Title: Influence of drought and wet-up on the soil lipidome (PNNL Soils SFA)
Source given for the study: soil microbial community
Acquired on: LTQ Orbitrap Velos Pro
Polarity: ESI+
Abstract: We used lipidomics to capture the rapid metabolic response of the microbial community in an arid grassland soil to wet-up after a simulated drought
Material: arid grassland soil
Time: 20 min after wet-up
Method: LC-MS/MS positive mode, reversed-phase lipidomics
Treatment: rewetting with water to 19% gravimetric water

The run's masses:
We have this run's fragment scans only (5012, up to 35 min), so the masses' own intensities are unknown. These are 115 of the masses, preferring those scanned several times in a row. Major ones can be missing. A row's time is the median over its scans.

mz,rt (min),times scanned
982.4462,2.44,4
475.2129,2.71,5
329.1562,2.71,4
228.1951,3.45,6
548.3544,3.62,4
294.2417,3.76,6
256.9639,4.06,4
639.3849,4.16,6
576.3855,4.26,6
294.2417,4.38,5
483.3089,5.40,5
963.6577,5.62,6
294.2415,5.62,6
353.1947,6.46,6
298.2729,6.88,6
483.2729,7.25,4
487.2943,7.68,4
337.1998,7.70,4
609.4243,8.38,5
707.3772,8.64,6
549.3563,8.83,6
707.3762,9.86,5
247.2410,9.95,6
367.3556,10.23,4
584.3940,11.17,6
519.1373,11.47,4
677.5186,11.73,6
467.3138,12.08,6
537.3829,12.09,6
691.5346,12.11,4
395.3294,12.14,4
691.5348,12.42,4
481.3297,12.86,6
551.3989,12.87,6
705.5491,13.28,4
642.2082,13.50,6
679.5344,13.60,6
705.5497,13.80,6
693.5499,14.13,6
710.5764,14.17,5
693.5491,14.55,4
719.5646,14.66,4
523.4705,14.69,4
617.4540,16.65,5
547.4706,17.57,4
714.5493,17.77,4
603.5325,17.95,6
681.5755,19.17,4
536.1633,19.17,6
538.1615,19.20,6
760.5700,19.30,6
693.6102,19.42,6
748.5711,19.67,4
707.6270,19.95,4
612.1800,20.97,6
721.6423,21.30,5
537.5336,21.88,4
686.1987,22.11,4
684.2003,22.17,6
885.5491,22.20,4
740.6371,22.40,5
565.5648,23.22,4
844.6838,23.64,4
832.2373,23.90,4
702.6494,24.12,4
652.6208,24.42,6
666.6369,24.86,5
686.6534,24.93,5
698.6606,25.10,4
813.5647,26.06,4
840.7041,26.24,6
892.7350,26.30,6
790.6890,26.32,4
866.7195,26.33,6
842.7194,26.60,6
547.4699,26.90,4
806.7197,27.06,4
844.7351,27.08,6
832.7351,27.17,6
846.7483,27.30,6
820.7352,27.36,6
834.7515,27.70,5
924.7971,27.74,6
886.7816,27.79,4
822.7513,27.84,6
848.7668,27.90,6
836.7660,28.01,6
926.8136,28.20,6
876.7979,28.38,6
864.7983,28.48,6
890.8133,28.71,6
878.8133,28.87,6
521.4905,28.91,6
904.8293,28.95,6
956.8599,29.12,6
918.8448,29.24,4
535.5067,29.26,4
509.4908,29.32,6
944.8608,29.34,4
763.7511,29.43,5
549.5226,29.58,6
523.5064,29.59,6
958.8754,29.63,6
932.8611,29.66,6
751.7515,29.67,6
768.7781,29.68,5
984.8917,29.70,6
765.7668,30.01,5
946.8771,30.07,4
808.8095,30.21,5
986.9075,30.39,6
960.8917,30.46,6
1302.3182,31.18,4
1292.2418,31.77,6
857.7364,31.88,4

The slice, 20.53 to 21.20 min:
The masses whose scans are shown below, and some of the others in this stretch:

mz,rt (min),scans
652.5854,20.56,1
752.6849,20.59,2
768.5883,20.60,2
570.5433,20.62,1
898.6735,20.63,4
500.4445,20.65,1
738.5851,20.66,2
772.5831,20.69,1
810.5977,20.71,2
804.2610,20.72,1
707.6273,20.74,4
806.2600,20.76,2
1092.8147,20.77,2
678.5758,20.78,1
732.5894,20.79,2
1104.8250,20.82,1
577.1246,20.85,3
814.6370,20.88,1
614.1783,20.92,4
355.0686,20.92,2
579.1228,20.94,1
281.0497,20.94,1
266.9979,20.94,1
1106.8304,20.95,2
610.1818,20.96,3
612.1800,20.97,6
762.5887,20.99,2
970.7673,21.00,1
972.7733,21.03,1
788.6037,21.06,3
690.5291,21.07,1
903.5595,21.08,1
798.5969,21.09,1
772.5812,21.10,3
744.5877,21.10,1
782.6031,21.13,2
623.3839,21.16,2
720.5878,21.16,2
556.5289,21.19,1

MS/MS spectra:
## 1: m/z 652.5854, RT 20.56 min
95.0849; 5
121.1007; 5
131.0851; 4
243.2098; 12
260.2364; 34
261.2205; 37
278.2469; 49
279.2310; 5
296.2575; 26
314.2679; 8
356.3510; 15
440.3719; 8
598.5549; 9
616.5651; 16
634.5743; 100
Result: Likely formula C40H77NO5 ([M+H]+, ion C40H78NO5+). (p = 0.99).
Fragment ions:
634.5743 C40H76NO4+ loss of H2O
616.5651 C40H74NO3+ loss of 2 H2O
598.5549 C40H72NO2+ loss of 3 H2O
440.3719 C26H50NO4+
356.3510 C22H46NO2+
314.2679 C18H36NO3+
296.2575 C18H34NO2+
279.2310 C18H31O2+
278.2469 C18H32NO+
261.2205 C18H29O+
260.2364 C18H30N+
243.2098 C18H27+
131.0851 C10H11+
121.1007 C9H13+
95.0849 C7H11+

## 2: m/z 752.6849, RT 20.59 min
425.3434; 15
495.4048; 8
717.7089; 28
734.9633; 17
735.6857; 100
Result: Tentative formulas, best first: C50H90NO3+ 0.10.

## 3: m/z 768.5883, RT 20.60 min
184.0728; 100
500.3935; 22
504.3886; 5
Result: Lipid: PC O-36:4 (C44H82NO7P, [M+H]+). Sum composition; the individual chains are not resolved.
Fragment ions:
184.0728 C5H15NO4P+

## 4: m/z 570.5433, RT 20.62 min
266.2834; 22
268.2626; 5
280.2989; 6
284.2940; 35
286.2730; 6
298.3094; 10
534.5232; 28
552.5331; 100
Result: Likely formula C35H71NO4 ([M+H]+, ion C35H72NO4+). (p = 0.99).
Fragment ions:
552.5331 C35H70NO3+ loss of H2O
534.5232 C35H68NO2+ loss of 2 H2O
298.3094 C19H40NO+
286.2730 C17H36NO2+
284.2940 C18H38NO+
280.2989 C19H38N+
268.2626 C17H34NO+
266.2834 C18H36N+

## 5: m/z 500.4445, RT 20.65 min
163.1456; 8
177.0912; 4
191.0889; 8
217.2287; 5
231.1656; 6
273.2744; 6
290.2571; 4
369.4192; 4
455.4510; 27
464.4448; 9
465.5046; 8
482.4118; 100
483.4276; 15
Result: Tentative formulas, best first: C33H58NO2+ 0.17.

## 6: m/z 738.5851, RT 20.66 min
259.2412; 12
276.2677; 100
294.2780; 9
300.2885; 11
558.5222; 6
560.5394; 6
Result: Likely formula C43H79NO8 ([M+H]+, ion C43H80NO8+). (p = 0.98). Class: Sphingolipids.
Fragment ions:
560.5394 C37H70NO2+
558.5222 C37H68NO2+
300.2885 C18H38NO2+
294.2780 C19H36NO+
276.2677 C19H34N+
259.2412 C19H31+

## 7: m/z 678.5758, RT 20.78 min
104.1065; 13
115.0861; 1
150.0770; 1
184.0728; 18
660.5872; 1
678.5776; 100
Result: Likely formula C38H80NO6P ([M+H]+, ion C38H81NO6P+). (p = 0.96).
Fragment ions:
678.5776 precursor
184.0728 C5H15NO4P+
104.1065 C5H14NO+

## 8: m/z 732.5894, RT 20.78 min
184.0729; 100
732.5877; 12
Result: Level 3: PC O-33:1 | C41H82NO7P | [M+H]+.
Fragment ions:
732.5877 precursor
184.0729 C5H15NO4P+

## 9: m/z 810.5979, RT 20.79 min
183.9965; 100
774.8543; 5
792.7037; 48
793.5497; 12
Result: Best ion formula, uncertain: C46H85NO8P+. A better scan would help confirm this.

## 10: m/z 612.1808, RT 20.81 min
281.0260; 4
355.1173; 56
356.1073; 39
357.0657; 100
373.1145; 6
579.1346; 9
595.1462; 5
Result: Likely siloxane background ion. A better scan would help confirm this. (p = 0.93)

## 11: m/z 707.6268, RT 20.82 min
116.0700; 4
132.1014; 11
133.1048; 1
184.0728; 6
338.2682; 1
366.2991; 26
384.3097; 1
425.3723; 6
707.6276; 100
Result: Tentative formulas, best first: C43H83N2O5+ 0.75. If C43H83N2O5+: assigned ions: 425.3723 C25H49N2O3+, 384.3097 C22H42NO4+, 366.2991 C22H40NO3+, 338.2682 C20H36NO3+, 132.1014 C6H14NO2+, 116.0700 C5H10NO2+.

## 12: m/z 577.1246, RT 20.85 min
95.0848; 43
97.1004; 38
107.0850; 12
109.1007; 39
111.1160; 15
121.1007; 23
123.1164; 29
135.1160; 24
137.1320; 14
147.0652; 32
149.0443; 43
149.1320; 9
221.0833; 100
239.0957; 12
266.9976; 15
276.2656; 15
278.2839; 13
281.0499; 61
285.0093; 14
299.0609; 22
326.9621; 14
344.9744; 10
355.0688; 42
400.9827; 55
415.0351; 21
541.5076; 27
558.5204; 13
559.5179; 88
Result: By mass alone: 149.1320 C11H17+, 137.1320 C10H17+, 135.1160 C10H15+, 123.1164 C9H15+, 121.1007 C9H13+, 111.1160 C8H15+, 109.1007 C8H13+, 107.0850 C8H11+, 97.1004 C7H13+, 95.0848 C7H11+.

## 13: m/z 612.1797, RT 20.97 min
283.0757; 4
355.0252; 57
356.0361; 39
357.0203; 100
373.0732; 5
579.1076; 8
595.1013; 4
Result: Likely siloxane background ion. A better scan would help confirm this. (p = 0.93)

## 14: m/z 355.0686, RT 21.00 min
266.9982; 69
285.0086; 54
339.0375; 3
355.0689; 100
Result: Likely siloxane background ion. (p = 0.95)

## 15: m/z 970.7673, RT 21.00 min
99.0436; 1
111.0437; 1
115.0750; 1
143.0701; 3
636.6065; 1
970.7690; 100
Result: By mass alone: 143.0701 C7H11O3+, 115.0750 C6H11O2+, 111.0437 C6H7O2+, 99.0436 C5H7O2+.

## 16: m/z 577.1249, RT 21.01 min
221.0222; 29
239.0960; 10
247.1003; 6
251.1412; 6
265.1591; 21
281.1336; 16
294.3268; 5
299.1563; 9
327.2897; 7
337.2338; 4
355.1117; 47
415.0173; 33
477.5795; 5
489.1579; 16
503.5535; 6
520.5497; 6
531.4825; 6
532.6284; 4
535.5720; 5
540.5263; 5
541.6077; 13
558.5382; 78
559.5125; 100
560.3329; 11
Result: Likely siloxane background ion. A better scan would help confirm this. (p = 0.92)

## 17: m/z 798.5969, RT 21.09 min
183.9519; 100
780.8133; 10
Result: Best ion formula, uncertain: C45H85NO8P+. A better scan would help confirm this. Some main peaks are unassigned, so the spectrum may be mixed.

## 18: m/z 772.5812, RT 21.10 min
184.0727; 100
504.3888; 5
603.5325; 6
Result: Ion formula C43H83NO8P+; adduct and structure open. (p = 1.00).
Fragment ions:
603.5325 C39H71O4+
184.0727 C5H15NO4P+

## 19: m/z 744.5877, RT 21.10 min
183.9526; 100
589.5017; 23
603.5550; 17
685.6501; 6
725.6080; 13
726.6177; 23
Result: Best ion formula, uncertain: C42H83NO7P+. A better scan would help confirm this. Some main peaks are unassigned, so the spectrum may be mixed.

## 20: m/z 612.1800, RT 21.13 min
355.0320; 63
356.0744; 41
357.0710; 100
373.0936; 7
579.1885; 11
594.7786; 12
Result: Likely siloxane background ion. A better scan would help confirm this. (p = 0.93)

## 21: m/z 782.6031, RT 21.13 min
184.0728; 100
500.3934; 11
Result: Ion formula C45H85NO7P+; adduct and structure open. (p = 0.99). Class: Glycerophospholipids.
Fragment ions:
184.0728 C5H15NO4P+

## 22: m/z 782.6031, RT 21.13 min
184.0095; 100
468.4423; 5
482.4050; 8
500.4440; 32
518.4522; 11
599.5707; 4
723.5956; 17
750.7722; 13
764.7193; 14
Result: Best ion formula, uncertain: C45H85NO7P+. Some main peaks are unassigned, so the spectrum may be mixed.

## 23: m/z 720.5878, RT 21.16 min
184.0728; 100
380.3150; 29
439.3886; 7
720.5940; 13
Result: Lipid: PC O-32:0 (C40H82NO7P, [M+H]+).
Fragment ions:
720.5940 precursor
380.3150 C23H42NO3+
184.0728 C5H15NO4P+

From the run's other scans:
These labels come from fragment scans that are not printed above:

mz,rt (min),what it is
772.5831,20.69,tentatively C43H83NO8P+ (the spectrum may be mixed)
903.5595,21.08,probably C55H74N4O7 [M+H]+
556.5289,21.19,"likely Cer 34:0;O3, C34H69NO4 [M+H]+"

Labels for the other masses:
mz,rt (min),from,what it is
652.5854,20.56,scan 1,probably C40H77NO5 [M+H]+
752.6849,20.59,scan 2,unknown
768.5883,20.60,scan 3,"PC O-36:4, C44H82NO7P [M+H]+"
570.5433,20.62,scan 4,probably C35H71NO4 [M+H]+
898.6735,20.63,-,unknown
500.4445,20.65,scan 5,unknown
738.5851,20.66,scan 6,probably C43H79NO8 [M+H]+
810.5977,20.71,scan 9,tentatively C46H85NO8P+
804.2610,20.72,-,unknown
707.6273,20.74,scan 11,unknown
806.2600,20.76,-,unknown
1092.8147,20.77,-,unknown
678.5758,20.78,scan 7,probably C38H80NO6P [M+H]+
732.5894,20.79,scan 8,"PC O-33:1, C41H82NO7P [M+H]+"
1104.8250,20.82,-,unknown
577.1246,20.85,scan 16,probably a siloxane background ion
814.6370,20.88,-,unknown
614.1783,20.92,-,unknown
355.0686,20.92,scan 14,probably a siloxane background ion
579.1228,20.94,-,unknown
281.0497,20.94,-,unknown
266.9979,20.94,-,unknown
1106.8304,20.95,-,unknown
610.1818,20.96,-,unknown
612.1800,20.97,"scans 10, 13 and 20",probably a siloxane background ion
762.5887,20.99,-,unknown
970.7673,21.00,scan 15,unknown
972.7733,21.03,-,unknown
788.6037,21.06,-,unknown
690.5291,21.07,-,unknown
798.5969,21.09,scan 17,tentatively C45H85NO8P+ (the spectrum may be mixed)
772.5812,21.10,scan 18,C43H83NO8P+
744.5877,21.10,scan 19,tentatively C42H83NO7P+ (the spectrum may be mixed)
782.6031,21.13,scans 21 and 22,C45H85NO7P+
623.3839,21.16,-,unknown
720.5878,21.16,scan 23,"PC O-32:0, C40H82NO7P [M+H]+"